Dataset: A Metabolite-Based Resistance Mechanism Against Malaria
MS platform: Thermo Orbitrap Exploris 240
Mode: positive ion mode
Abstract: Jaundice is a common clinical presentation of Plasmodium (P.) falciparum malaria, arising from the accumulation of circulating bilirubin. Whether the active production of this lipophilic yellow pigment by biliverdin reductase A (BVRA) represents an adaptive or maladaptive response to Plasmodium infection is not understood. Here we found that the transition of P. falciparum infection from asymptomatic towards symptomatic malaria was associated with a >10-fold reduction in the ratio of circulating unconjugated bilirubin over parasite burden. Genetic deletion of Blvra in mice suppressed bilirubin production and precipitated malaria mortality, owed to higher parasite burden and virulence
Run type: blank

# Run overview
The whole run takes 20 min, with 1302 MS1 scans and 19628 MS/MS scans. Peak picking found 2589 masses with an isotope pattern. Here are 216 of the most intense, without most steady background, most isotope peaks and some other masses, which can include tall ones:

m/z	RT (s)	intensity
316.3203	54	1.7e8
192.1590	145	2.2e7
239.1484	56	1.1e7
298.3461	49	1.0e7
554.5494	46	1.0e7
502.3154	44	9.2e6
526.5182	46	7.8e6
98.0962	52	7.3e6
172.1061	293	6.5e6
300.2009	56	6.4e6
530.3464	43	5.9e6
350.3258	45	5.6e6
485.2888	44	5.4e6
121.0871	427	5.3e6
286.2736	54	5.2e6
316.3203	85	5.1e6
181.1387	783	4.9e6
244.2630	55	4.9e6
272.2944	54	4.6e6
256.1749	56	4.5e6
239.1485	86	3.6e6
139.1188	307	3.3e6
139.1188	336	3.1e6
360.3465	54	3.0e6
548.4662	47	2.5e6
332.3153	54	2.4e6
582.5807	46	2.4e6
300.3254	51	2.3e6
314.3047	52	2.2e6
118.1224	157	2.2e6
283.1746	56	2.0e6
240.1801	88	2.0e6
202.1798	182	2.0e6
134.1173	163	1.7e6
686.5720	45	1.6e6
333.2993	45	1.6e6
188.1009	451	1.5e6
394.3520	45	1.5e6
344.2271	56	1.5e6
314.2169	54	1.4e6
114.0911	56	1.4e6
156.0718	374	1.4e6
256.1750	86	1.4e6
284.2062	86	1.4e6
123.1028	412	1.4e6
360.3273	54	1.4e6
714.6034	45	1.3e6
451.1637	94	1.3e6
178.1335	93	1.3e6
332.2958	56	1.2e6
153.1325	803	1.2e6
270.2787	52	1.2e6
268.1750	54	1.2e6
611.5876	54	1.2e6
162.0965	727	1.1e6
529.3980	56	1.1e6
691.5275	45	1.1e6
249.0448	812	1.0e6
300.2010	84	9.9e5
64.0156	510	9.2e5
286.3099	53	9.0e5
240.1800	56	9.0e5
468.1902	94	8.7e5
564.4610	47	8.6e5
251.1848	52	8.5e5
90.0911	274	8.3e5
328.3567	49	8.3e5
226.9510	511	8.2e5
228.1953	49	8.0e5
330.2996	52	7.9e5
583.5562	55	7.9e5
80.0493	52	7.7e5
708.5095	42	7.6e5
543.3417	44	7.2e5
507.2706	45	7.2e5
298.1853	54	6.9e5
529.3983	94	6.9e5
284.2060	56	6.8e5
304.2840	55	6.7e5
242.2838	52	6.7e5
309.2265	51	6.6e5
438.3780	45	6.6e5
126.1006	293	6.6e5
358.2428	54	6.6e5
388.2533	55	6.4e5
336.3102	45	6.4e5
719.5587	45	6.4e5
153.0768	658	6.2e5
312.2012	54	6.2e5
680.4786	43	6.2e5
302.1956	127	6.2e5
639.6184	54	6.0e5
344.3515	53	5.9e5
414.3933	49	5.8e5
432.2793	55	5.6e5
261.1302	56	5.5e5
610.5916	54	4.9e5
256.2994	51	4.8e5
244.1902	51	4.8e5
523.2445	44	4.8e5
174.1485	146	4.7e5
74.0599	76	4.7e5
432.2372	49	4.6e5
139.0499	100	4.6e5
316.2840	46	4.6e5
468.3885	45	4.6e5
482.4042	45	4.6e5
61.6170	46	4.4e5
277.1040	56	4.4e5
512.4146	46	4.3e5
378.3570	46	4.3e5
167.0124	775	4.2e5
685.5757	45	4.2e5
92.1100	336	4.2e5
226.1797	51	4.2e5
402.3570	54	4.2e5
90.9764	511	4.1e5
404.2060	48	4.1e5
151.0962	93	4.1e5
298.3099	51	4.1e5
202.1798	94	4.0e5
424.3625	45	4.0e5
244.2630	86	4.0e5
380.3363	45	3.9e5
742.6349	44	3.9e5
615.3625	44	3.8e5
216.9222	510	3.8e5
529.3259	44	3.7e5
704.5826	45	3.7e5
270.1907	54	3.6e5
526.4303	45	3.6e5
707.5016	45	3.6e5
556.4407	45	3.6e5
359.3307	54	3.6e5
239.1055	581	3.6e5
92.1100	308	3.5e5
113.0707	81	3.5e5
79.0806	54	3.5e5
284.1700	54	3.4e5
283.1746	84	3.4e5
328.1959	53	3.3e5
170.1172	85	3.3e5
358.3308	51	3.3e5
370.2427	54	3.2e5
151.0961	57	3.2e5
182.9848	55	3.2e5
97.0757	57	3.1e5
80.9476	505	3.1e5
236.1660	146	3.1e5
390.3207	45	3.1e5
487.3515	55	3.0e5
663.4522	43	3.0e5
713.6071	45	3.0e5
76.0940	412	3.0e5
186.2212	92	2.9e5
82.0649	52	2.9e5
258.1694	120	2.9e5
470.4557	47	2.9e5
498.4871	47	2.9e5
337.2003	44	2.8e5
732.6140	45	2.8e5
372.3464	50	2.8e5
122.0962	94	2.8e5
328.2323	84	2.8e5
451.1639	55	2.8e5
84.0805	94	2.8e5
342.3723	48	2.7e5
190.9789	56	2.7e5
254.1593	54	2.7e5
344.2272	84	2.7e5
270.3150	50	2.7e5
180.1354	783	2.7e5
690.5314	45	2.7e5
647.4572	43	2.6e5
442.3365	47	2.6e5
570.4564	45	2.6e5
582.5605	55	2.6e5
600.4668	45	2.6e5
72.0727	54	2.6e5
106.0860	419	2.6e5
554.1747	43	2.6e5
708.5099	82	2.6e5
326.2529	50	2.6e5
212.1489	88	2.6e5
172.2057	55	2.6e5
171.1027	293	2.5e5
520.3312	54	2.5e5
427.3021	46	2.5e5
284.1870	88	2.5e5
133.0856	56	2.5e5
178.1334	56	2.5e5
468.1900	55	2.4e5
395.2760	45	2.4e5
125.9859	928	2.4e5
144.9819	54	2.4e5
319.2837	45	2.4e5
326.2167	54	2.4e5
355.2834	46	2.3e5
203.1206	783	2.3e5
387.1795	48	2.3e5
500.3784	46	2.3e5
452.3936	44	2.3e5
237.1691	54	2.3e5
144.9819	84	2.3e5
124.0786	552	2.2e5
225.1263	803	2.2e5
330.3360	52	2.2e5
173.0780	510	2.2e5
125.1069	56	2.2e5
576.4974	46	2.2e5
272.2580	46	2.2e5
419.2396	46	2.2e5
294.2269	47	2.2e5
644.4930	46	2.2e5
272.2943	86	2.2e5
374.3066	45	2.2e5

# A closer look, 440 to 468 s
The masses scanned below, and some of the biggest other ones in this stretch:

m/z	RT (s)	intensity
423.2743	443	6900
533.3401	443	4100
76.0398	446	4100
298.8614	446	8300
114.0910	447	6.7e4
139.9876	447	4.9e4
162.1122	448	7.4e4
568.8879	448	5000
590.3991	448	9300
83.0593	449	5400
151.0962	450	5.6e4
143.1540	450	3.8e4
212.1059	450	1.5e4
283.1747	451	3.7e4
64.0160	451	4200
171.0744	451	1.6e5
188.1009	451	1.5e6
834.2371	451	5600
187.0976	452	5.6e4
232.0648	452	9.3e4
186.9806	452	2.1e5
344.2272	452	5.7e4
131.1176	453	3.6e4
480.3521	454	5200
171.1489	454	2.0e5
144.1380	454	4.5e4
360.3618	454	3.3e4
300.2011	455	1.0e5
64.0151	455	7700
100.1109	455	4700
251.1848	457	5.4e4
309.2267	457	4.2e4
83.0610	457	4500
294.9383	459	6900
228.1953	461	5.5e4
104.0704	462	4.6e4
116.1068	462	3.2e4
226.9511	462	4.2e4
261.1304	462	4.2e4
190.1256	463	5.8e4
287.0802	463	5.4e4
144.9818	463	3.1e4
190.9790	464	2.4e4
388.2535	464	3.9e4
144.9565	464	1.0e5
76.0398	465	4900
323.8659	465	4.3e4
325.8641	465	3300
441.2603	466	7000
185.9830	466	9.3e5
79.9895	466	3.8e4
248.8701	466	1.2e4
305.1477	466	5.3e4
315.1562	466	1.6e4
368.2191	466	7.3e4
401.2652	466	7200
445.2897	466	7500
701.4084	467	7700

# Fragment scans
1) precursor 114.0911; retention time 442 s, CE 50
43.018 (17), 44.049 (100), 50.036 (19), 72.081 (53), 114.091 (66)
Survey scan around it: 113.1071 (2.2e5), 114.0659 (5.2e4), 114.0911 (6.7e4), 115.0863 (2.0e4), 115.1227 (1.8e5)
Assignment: Tentative composition C6H12NO+. Estimated probability 0.69. The spectrum may be mixed.
Annotated peaks:
  43.018 C2H3O+ loss of C4H9N
  44.049 C2H6N+ loss of C4H6O
  72.081 C4H10N+ loss of C2H2O
  114.091 C6H12NO+ (precursor)

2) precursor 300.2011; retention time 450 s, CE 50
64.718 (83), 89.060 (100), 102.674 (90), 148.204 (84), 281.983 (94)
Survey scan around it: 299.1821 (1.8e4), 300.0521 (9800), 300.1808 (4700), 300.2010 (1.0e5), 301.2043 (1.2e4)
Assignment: Tentative composition C12H30NO7+. Another ion of the same compound would help confirm this. Some main peaks are unassigned, so the spectrum may be mixed.

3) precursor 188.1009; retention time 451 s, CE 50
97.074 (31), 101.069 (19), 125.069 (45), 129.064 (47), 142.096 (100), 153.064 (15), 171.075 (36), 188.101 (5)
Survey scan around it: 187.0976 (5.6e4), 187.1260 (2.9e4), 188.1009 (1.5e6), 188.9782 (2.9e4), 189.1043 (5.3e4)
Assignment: Mass differences fit NH3 to 171.075, H2O + NH3 to 153.064, CH2O2 to 142.096.

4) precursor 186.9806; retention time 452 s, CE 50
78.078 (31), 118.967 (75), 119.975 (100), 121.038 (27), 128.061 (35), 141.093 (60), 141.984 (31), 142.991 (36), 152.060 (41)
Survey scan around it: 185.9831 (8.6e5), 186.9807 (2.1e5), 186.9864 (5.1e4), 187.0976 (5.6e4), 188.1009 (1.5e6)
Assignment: Likely inorganic or metal-containing ion. Estimated probability 0.80.

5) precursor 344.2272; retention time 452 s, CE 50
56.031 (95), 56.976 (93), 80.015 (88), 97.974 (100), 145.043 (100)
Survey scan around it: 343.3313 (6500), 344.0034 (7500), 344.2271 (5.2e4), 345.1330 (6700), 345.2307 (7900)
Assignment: Tentative composition C14H34NO8+. A better scan would help confirm this. Some main peaks are unassigned, so the spectrum may be mixed.

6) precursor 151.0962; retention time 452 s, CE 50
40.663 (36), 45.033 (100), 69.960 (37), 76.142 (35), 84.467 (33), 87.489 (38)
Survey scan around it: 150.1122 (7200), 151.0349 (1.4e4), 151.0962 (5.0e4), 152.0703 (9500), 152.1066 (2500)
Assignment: Ion formula C6H15O4+; adduct and structure open. A better scan would help confirm this. Some main peaks are unassigned, so the spectrum may be mixed.

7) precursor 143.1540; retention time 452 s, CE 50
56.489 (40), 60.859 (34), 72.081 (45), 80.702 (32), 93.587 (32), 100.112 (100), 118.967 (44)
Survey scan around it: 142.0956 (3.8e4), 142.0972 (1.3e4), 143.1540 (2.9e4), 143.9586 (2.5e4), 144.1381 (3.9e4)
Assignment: C8H19N2+; most likely C8H18N2 as [M+H]+. No structure assigned. Some main peaks are unassigned, so the spectrum may be mixed.

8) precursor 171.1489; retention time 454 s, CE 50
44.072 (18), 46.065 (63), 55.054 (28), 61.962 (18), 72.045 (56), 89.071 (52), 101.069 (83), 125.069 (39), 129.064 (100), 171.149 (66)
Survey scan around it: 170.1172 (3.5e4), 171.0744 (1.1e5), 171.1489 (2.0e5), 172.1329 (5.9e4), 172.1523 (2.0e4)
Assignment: Ion formula C9H19N2O+; adduct and structure open.

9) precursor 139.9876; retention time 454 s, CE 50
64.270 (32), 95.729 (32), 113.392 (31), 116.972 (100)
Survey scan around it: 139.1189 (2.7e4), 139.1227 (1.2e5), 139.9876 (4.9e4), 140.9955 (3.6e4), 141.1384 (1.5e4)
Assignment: Likely inorganic or metal-containing ion. A better scan would help confirm this. Estimated probability 0.78.

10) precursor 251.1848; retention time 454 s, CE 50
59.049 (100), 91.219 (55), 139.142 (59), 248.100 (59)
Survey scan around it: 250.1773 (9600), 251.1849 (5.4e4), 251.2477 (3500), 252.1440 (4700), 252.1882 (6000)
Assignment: Tentative composition C12H27O5+. Some main peaks are unassigned, so the spectrum may be mixed.

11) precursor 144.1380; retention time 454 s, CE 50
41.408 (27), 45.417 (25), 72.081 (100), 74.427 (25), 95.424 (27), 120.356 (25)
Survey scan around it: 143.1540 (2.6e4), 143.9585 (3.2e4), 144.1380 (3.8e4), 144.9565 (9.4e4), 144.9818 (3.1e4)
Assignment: Ion formula C8H18NO+; adduct and structure open. A better scan would help confirm this. Some main peaks are unassigned, so the spectrum may be mixed. The spectrum may be mixed.

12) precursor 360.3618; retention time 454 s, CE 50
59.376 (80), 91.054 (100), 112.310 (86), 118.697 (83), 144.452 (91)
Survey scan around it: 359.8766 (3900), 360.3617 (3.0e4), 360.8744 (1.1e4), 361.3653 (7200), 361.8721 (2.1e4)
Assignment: Ion formula C25H46N+; adduct and structure open. A better scan would help confirm this. Some main peaks are unassigned, so the spectrum may be mixed.

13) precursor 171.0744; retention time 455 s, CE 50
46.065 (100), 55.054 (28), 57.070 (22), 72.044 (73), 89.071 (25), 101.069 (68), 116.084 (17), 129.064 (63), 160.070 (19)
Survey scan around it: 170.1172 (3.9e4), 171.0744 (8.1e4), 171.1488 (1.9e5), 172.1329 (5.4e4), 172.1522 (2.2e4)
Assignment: Mass differences fit C2H2O to 129.064. The spectrum may be mixed.

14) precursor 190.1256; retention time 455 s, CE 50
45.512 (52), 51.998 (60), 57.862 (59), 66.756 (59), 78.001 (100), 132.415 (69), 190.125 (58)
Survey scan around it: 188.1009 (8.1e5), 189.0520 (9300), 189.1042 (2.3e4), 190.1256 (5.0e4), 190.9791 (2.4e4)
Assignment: Ion formula C9H20NOS+; adduct and structure open. A better scan would help confirm this. Some main peaks are unassigned, so the spectrum may be mixed.

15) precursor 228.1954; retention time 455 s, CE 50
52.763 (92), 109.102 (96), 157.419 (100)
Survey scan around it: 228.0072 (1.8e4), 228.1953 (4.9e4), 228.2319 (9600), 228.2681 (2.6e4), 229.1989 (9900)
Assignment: Ion formula C13H26NO2+; adduct and structure open. A better scan would help confirm this. Some main peaks are unassigned, so the spectrum may be mixed. The spectrum may be mixed.

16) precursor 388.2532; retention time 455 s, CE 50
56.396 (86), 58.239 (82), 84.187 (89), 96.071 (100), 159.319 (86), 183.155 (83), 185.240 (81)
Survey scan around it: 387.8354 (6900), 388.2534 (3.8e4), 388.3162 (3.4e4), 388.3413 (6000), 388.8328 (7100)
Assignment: Tentative composition C16H38NO9+. A better scan would help confirm this. Some main peaks are unassigned, so the spectrum may be mixed. The spectrum may be mixed.

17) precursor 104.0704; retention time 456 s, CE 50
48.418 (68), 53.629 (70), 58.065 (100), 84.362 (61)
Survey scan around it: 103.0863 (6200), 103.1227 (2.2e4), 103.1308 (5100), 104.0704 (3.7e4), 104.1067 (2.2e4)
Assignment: Ion formula C4H10NO2+; adduct and structure open. A better scan would help confirm this.

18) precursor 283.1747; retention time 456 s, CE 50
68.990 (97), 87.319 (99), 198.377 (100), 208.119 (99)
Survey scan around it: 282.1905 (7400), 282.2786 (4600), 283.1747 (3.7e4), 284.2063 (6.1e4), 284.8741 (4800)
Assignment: Tentative composition C12H27O7+. A better scan would help confirm this. Some main peaks are unassigned, so the spectrum may be mixed.

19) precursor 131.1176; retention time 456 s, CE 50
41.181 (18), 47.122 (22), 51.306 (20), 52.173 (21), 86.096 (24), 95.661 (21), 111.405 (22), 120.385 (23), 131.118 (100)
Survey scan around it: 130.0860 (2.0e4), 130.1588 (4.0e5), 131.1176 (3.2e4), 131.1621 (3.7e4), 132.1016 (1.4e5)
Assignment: Ion formula C6H15N2O+; adduct and structure open. A better scan would help confirm this. The spectrum may be mixed.

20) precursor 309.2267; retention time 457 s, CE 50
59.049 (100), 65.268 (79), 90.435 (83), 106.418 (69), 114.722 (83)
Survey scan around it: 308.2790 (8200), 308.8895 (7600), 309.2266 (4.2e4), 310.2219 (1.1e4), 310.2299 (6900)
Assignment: Tentative composition C15H33O6+. A better scan would help confirm this. Some main peaks are unassigned, so the spectrum may be mixed.

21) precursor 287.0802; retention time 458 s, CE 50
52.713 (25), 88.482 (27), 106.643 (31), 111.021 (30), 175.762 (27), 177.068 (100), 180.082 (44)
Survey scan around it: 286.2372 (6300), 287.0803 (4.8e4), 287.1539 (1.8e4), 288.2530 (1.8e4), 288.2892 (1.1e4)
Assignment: C9H21O6P2+; most likely C9H20O6P2 as [M+H]+. No structure assigned. Estimated probability 0.72.
Annotated peaks:
  111.021 C2H8O3P+
  177.068 C7H14O3P+
Candidates for C9H20O6P2 [M+H]+, with the chance of each:
  CCC1(COP(C)(=O)OC)COP(C)(=O)OC1: 35%
  none of these: 65%

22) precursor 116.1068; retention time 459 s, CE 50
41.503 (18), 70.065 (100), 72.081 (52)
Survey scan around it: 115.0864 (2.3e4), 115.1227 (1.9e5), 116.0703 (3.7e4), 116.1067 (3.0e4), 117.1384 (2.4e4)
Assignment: Ion formula C6H14NO+; adduct and structure open. Estimated probability 1.00. The spectrum may be mixed.
Annotated peaks:
  70.065 C4H8N+ loss of C2H6O
  72.081 C4H10N+ loss of C2H4O

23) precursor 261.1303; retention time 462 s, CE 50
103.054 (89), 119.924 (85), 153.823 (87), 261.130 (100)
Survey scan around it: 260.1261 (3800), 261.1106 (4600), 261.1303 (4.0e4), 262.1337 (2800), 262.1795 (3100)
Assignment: Ion formula C10H22NaO6+; adduct and structure open. Another ion of the same compound would help confirm this.

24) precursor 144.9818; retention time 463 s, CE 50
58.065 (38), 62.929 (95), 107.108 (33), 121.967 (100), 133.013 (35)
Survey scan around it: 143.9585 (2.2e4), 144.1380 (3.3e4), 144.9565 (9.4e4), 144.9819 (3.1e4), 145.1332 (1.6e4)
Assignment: Likely inorganic or metal-containing ion. A better scan would help confirm this. Estimated probability 0.78. The spectrum may be mixed.

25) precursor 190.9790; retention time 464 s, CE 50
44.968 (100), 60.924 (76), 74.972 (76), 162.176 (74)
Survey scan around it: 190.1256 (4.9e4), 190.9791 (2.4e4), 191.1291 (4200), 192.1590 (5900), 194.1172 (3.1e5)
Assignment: Likely inorganic or metal-containing ion. Estimated probability 0.65.

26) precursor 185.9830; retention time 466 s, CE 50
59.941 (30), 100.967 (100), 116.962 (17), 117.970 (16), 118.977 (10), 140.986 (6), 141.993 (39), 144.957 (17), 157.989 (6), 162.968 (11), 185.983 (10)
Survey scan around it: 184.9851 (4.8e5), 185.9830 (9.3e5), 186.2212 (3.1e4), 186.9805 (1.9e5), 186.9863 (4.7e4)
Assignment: Likely inorganic or metal-containing ion. Estimated probability 0.80.

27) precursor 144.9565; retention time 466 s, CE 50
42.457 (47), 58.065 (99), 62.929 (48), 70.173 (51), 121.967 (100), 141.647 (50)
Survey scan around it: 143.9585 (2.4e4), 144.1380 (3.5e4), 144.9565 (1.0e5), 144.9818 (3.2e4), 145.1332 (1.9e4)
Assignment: Likely inorganic or metal-containing ion. Estimated probability 0.80.

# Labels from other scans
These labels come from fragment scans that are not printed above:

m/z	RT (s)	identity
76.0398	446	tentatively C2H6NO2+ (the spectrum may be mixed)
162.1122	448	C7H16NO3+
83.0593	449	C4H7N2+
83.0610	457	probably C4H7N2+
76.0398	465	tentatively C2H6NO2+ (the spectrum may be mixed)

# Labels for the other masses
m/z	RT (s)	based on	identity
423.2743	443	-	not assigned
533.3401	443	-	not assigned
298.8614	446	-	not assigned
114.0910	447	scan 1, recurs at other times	tentatively C6H12NO+ (the spectrum may be mixed) (perhaps background, or a peak's tail)
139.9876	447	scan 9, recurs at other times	probably an inorganic or metal-containing ion (perhaps background, or a peak's tail)
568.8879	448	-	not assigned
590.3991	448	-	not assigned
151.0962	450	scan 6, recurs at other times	probably C6H15O4+ (the spectrum may be mixed) (perhaps background, or a peak's tail)
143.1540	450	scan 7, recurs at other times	probably C8H18N2 [M+H]+ (the spectrum may be mixed) (perhaps background, or a peak's tail)
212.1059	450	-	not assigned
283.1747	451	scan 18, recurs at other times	tentatively C12H27O7+ (the spectrum may be mixed) (perhaps background, or a peak's tail)
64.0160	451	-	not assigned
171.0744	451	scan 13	not assigned
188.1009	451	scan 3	not assigned
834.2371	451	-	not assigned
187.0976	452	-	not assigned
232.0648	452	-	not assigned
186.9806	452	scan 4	probably an inorganic or metal-containing ion
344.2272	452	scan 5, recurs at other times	tentatively C14H34NO8+ (the spectrum may be mixed) (perhaps background, or a peak's tail)
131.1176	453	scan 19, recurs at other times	probably C6H15N2O+ (the spectrum may be mixed) (perhaps background, or a peak's tail)
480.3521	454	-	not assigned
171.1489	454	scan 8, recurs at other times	probably C9H19N2O+ (perhaps background, or a peak's tail)
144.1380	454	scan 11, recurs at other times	probably C8H18NO+ (the spectrum may be mixed) (perhaps background, or a peak's tail)
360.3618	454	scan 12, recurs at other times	probably C25H46N+ (the spectrum may be mixed) (perhaps background, or a peak's tail)
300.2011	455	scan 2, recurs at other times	tentatively C12H30NO7+ (the spectrum may be mixed) (perhaps background, or a peak's tail)
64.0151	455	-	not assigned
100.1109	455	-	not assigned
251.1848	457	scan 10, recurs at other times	tentatively C12H27O5+ (the spectrum may be mixed) (perhaps background, or a peak's tail)
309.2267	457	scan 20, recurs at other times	tentatively C15H33O6+ (the spectrum may be mixed) (perhaps background, or a peak's tail)
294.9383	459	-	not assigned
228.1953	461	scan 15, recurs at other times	probably C13H26NO2+ (the spectrum may be mixed) (perhaps background, or a peak's tail)
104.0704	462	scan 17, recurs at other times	probably C4H10NO2+ (perhaps background, or a peak's tail)
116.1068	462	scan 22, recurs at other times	C6H14NO+ (the spectrum may be mixed) (perhaps background, or a peak's tail)
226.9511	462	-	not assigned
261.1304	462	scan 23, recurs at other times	probably C10H22NaO6+ (perhaps background, or a peak's tail)
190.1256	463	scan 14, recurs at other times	probably C9H20NOS+ (the spectrum may be mixed) (perhaps background, or a peak's tail)
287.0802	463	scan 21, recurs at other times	probably C9H20O6P2 [M+H]+ (perhaps background, or a peak's tail)
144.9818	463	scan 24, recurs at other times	probably an inorganic or metal-containing ion (perhaps background, or a peak's tail)
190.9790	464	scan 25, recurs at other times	probably an inorganic or metal-containing ion (perhaps background, or a peak's tail)
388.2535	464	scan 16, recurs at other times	tentatively C16H38NO9+ (the spectrum may be mixed) (perhaps background, or a peak's tail)
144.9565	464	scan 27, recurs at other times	probably an inorganic or metal-containing ion (perhaps background, or a peak's tail)
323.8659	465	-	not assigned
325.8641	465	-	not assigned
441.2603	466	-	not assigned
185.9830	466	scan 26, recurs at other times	probably an inorganic or metal-containing ion (perhaps background, or a peak's tail)
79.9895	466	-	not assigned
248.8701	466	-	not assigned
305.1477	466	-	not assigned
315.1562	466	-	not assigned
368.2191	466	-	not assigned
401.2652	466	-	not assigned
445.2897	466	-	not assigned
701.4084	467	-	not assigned